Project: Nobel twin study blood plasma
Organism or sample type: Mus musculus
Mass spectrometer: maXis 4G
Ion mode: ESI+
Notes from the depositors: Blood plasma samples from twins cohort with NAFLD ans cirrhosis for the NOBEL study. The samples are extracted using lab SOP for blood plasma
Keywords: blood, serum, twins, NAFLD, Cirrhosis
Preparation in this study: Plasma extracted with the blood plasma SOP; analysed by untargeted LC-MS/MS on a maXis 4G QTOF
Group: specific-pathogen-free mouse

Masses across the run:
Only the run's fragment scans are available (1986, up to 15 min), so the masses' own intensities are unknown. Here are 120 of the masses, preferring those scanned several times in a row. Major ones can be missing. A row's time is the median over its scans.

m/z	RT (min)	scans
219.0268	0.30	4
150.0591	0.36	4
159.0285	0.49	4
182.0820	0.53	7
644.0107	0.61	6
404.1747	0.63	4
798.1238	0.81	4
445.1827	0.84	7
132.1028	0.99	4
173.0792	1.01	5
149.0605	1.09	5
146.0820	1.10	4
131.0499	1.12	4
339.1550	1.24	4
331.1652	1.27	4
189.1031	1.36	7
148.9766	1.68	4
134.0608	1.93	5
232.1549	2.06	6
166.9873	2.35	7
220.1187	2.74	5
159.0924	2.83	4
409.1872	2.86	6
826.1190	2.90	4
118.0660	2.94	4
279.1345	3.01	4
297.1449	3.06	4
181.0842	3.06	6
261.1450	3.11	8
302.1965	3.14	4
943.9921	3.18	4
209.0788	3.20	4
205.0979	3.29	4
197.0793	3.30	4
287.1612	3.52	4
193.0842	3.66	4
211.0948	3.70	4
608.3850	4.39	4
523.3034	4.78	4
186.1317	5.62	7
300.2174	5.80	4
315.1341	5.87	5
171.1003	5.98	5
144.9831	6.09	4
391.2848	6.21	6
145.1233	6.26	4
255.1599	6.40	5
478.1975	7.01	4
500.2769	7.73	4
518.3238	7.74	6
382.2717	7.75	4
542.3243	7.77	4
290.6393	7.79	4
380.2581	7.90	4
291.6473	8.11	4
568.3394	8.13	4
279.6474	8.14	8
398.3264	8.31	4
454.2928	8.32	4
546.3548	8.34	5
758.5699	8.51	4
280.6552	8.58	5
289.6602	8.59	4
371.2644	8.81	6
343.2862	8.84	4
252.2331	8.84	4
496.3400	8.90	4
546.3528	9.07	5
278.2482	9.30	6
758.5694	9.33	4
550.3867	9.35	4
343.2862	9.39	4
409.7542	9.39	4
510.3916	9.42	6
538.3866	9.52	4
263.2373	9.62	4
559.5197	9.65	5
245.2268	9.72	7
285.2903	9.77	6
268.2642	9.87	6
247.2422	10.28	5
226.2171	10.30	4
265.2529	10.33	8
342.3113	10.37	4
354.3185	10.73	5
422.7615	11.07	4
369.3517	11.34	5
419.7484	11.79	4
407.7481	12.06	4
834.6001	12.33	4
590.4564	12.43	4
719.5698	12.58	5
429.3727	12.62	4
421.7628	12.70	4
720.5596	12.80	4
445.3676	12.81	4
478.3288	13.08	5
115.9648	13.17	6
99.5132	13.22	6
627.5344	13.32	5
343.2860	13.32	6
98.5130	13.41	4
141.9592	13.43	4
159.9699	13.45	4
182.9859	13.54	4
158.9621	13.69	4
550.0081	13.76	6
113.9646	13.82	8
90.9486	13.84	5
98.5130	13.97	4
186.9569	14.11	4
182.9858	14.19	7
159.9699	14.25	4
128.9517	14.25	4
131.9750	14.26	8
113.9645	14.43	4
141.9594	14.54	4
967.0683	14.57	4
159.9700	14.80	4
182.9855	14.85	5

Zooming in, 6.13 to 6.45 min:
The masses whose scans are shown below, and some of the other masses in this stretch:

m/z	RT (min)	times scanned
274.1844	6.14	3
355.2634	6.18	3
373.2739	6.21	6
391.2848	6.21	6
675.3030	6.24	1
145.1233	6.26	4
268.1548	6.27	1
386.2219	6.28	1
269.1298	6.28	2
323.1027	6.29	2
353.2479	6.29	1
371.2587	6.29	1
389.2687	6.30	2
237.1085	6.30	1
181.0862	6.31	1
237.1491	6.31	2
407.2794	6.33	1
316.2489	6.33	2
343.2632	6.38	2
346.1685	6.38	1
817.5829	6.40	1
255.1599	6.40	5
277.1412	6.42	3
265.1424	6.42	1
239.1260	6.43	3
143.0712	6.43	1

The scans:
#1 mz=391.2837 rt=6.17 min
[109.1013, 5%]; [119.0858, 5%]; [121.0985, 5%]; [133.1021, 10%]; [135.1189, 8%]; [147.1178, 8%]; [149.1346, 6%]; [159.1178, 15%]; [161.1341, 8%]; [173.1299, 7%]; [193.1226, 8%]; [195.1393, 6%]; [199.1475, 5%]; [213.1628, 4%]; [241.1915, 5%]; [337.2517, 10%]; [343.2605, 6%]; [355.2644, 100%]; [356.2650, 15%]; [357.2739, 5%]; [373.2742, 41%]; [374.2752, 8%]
The ion is C24H39O4+. Likely class: Steroids and steroid derivatives.
Peaks: 373.2742 = C24H37O3+ (loss of H2O); 355.2644 = C24H35O2+ (loss of 2 H2O); 195.1393 = C12H19O2+; 193.1226 = C12H17O2+; 161.1341 = C12H17+; 159.1178 = C12H15+; 147.1178 = C11H15+; 133.1021 = C10H13+; 119.0858 = C9H11+; 109.1013 = C8H13+

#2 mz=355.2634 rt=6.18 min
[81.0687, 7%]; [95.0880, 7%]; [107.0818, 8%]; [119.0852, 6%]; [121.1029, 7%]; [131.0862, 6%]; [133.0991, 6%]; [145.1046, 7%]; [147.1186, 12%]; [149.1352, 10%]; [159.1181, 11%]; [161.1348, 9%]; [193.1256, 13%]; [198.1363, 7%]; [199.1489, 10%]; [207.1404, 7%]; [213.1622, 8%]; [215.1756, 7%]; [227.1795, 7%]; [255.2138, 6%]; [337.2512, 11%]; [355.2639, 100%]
The ion is C24H35O2+. Possibly formed in the source.

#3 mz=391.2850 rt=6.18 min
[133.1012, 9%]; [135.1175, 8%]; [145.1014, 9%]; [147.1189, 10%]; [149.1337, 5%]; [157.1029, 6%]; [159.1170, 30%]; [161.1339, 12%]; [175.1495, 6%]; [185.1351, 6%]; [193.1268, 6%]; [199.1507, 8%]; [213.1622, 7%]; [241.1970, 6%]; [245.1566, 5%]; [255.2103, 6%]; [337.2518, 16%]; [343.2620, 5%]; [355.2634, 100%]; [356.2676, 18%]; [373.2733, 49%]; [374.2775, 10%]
The ion is C24H39O4+. This scan alone may not settle the call.
Structure candidates for C24H38O4 [M+H]+, most likely first: 3a,7k-chenodeoxy-cholic-acid, CC(CCC(=O)O)C1CCC2C3C(=O)CC4CC(O)CCC4(C)C3CCC12C 0.09; 12-Ketolithocholic acid, CC(CCC(=O)O)C1CCC2C3CCC4CC(O)CCC4(C)C3CC(=O)C12C 0.06; 3beta-Hydroxy-11-oxo-5beta-cholan-24-oic Acid, CC(CCC(=O)O)C1CCC2C3CCC4CC(O)CCC4(C)C3C(=O)CC12C 0.06; something else 0.79
Peaks: 355.2634 = C24H35O2+ (loss of 2 H2O); 241.1970 = C18H25+; 175.1495 = C13H19+; 161.1339 = C12H17+; 159.1170 = C12H15+; 157.1029 = C12H13+; 149.1337 = C11H17+; 145.1014 = C11H13+; 135.1175 = C10H15+; 133.1012 = C10H13+

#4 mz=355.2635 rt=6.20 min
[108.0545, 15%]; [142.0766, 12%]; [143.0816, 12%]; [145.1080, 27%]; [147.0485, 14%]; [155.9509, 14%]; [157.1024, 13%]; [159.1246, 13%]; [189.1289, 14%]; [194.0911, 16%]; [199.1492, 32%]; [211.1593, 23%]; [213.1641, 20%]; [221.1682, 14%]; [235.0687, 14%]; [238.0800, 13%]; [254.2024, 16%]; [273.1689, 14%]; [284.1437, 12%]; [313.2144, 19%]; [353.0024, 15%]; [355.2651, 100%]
Tentative composition C24H35O2+. Possibly formed in the source. Some main peaks are unassigned, so the spectrum may be mixed.

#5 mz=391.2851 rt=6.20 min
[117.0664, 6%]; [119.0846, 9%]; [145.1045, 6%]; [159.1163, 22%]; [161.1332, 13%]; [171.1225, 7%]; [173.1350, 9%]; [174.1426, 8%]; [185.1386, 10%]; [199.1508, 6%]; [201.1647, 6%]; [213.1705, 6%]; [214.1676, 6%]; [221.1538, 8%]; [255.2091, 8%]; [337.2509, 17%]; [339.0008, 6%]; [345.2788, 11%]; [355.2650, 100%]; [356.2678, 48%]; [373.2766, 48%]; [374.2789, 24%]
The ion is C24H39O4+. This scan alone may not settle the call.
Structure candidates for C24H38O4 [M+H]+, most likely first: 3a,7k-chenodeoxy-cholic-acid, CC(CCC(=O)O)C1CCC2C3C(=O)CC4CC(O)CCC4(C)C3CCC12C 0.08; 12-Ketolithocholic acid, CC(CCC(=O)O)C1CCC2C3CCC4CC(O)CCC4(C)C3CC(=O)C12C 0.05; 3beta-Hydroxy-11-oxo-5beta-cholan-24-oic Acid, CC(CCC(=O)O)C1CCC2C3CCC4CC(O)CCC4(C)C3C(=O)CC12C 0.05; something else 0.82
Peaks: 373.2766 = C24H37O3+ (loss of H2O); 355.2650 = C24H35O2+ (loss of 2 H2O); 221.1538 = C14H21O2+; 201.1647 = C15H21+; 161.1332 = C12H17+

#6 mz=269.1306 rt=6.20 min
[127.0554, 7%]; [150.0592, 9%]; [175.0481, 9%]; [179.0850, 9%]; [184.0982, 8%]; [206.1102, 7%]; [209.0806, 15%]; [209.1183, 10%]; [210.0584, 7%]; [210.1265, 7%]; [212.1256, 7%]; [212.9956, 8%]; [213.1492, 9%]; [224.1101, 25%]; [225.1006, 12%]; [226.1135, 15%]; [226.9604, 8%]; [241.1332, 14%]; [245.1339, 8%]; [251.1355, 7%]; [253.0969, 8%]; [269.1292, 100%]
Losses from the precursor: CH3NO to 224.1101, C3H9N to 210.0584. Small ions: 127.0554 C10H7+. No formula scored well. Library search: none.

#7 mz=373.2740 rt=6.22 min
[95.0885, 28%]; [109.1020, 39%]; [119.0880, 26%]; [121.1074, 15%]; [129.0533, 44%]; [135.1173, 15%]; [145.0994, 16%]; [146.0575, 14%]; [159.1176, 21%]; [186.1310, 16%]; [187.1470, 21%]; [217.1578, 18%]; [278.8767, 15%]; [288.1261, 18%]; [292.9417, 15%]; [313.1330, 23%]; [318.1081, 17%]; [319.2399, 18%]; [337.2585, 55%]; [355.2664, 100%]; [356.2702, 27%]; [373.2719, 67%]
Losses from the precursor: H2O to 355.2664. Small ions: 159.1176 C12H15+, 135.1173 C10H15+, 109.1020 C8H13+. No formula scored well. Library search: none.

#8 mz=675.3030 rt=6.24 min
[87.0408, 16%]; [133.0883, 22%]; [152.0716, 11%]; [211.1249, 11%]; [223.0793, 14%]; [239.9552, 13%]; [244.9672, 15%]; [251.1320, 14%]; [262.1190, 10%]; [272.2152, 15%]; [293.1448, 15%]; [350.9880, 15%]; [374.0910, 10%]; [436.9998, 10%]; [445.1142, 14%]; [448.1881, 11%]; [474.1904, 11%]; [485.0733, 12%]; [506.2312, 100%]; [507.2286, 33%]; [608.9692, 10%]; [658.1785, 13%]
Small ions: 152.0716 C8H10NO2+. No formula scored well. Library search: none.

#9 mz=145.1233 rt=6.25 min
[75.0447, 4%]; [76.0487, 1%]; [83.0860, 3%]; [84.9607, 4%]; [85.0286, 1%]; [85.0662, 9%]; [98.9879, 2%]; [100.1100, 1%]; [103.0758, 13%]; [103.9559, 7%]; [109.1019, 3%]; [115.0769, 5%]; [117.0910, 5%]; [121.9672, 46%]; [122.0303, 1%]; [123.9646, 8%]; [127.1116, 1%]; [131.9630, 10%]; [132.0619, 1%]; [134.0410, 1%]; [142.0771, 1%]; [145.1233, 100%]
C8H17O2+; most likely C8H16O2 as [M+H]+. No structure assigned.

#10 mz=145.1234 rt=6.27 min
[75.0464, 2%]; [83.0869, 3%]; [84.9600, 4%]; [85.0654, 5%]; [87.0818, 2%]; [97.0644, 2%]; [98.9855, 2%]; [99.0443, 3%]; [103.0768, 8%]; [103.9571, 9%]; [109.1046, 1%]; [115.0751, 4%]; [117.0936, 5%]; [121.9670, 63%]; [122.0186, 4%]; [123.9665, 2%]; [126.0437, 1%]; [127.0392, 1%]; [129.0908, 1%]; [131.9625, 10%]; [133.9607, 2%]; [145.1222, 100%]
Losses from the precursor: C3H6 to 103.0768. Small ions: 85.0654 C5H9O+. No formula scored well. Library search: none.

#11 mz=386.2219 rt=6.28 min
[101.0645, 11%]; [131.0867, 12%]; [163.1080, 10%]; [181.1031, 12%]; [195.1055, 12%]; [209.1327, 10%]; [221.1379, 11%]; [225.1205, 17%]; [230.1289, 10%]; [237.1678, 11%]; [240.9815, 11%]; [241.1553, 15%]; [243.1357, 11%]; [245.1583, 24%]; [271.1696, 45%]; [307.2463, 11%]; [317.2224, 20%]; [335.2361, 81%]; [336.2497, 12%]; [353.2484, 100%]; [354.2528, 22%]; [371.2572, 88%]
Small ions: 163.1080 C6H15N2O3+, 131.0867 C10H11+. No formula scored well. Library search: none.

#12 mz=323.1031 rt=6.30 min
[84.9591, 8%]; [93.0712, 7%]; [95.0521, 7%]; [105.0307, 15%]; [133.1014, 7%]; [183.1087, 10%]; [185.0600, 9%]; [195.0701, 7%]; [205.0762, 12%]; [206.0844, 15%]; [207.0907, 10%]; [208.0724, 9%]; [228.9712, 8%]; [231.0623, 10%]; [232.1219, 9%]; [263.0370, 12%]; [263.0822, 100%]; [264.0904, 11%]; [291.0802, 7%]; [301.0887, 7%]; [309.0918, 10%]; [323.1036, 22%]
Tentative composition C18H15N2O4+.
Peaks: 323.1036 = precursor; 264.0904 = C16H12N2O2+•; 263.0822 = C16H11N2O2+ (loss of C2H4O2); 206.0844 = C14H10N2+•; 205.0762 = C14H9N2+; 185.0600 = C12H9O2+; 105.0307 = C2H5N2O3+; 93.0712 = C7H9+

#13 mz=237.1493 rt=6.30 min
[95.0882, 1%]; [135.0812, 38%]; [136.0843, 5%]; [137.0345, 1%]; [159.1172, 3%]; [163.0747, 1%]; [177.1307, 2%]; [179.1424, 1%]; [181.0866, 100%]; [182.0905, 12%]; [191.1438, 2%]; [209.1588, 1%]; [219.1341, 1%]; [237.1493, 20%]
The ion is C14H21O3+.
Peaks: 237.1493 = precursor; 181.0866 = C10H13O3+ (loss of C4H8); 135.0812 = C9H11O+

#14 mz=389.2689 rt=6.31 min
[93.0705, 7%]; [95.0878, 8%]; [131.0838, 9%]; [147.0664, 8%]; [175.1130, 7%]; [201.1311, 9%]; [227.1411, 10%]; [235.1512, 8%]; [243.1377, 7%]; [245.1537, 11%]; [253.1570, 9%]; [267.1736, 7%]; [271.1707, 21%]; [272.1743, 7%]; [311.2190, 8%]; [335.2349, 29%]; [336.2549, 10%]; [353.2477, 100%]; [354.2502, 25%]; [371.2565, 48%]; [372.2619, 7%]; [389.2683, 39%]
C24H37O4+; most likely C24H36O4 as [M+H]+. No structure assigned. Likely class: Steroids and steroid derivatives.
Structure candidates, most likely first: 7-Ketodeoxycholic acid, CC(CCC(=O)O)C1CCC2C3C(=O)CC4CC(O)CCC4(C)C3CC(O)C12C as [M+H-H2O]+ 0.12; 3,12-Diketocholanic acid, CC(CCC(=O)O)C1CCC2C3CCC4CC(=O)CCC4(C)C3CC(=O)C12C as [M+H]+ 0.10; 7alpha-hydroxy-3-oxochol-4-en-24-oate, CC(CCC(=O)O)C1CCC2C3C(O)CC4=CC(=O)CCC4(C)C3CCC12C as [M+H]+ 0.08; something else 0.70
Peaks: 389.2683 = precursor; 353.2477 = C24H33O2+ (loss of 2 H2O); 271.1707 = C18H23O2+; 245.1537 = C16H21O2+; 175.1130 = C12H15O+; 147.0664 = C6H11O4+; 93.0705 = C7H9+

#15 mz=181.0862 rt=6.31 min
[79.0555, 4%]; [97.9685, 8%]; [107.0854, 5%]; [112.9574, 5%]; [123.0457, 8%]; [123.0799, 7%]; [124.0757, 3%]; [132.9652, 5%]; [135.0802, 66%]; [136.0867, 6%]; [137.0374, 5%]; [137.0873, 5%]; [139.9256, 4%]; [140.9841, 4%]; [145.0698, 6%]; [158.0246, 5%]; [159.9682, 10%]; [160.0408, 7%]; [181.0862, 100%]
C10H13O3+; most likely C10H12O3 as [M+H]+. No structure assigned.
Peaks: 181.0862 = precursor; 135.0802 = C9H11O+ (loss of CH2O2); 107.0854 = C8H11+ (loss of C2H2O3); 79.0555 = C6H7+

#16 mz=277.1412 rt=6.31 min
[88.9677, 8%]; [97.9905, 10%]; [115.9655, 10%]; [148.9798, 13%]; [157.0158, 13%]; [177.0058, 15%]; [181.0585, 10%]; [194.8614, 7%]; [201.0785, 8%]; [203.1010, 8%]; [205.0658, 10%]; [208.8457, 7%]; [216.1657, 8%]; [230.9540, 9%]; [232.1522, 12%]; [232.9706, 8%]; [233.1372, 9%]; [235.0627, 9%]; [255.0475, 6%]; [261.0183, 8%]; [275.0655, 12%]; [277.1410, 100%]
The ion is C14H22NaO4+. Another ion of the same compound would help confirm this.

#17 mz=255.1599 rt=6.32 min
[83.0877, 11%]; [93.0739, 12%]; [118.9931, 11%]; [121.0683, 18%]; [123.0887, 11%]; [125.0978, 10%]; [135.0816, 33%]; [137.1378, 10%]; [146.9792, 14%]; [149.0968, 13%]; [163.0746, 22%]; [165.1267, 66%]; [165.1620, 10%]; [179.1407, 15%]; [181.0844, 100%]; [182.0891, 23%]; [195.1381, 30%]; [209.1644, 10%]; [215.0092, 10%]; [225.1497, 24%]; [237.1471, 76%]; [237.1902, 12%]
Tentative composition C14H23O4+.

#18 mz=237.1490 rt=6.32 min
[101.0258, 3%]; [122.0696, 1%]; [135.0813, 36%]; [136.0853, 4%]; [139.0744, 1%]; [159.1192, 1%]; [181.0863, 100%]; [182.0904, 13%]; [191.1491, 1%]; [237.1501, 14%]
The ion is C14H21O3+.
Peaks: 237.1501 = precursor; 181.0863 = C10H13O3+ (loss of C4H8); 135.0813 = C9H11O+

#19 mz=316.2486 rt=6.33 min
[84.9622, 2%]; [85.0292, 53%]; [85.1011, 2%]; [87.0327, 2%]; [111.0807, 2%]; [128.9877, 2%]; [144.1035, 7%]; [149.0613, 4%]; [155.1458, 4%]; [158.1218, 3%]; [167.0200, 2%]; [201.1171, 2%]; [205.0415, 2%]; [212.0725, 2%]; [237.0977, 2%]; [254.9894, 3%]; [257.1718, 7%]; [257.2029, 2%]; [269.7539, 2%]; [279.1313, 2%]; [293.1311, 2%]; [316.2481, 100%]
The ion is C17H34NO4+. Likely class: Fatty Acyls.
Peaks: 316.2481 = precursor; 149.0613 = C9H9O2+; 144.1035 = C7H14NO2+; 111.0807 = C7H11O+; 85.1011 = C6H13+; 85.0292 = C4H5O2+

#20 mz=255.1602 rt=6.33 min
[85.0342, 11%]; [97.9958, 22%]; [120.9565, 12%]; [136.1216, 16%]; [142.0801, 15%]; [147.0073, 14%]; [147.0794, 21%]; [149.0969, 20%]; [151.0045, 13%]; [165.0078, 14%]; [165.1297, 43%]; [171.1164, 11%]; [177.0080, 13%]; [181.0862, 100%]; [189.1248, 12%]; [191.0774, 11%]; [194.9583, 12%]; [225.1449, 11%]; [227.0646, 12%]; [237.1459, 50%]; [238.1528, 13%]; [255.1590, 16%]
Tentative composition C14H23O4+. This scan alone may not settle the call. Some main peaks are unassigned, so the spectrum may be mixed.

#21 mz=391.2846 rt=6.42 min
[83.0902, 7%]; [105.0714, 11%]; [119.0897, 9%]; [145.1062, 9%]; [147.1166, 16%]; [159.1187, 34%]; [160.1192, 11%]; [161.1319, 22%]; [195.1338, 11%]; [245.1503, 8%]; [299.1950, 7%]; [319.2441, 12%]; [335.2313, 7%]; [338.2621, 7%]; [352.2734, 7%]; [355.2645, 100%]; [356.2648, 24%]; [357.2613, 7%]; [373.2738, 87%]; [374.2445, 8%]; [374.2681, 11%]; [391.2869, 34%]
The ion is C24H39O4+. Likely class: Steroids and steroid derivatives.
Peaks: 391.2869 = precursor; 373.2738 = C24H37O3+ (loss of H2O); 355.2645 = C24H35O2+ (loss of 2 H2O); 319.2441 = C24H31+; 147.1166 = C11H15+; 105.0714 = C8H9+

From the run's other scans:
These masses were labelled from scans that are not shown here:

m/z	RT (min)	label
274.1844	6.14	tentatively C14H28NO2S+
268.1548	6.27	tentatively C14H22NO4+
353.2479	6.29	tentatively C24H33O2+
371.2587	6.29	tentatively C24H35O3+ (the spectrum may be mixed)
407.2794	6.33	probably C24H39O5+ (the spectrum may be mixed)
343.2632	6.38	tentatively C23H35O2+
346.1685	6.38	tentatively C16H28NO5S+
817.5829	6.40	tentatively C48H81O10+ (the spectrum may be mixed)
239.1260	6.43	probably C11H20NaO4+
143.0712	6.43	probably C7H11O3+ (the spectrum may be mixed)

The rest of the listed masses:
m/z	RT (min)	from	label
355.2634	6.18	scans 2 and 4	probably C24H35O2+
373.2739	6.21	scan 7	unknown
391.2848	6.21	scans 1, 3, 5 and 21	C24H39O4+
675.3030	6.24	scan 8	unknown
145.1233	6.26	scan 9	probably C8H16O2 [M+H]+
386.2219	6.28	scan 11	unknown
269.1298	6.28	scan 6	unknown
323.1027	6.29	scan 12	tentatively C18H15N2O4+
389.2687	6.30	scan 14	probably C24H36O4 [M+H]+
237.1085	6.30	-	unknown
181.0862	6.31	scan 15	probably C10H12O3 [M+H]+
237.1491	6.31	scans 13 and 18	C14H21O3+
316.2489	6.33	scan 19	C17H34NO4+
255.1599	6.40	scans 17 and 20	tentatively C14H23O4+
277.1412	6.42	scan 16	probably C14H22NaO4+
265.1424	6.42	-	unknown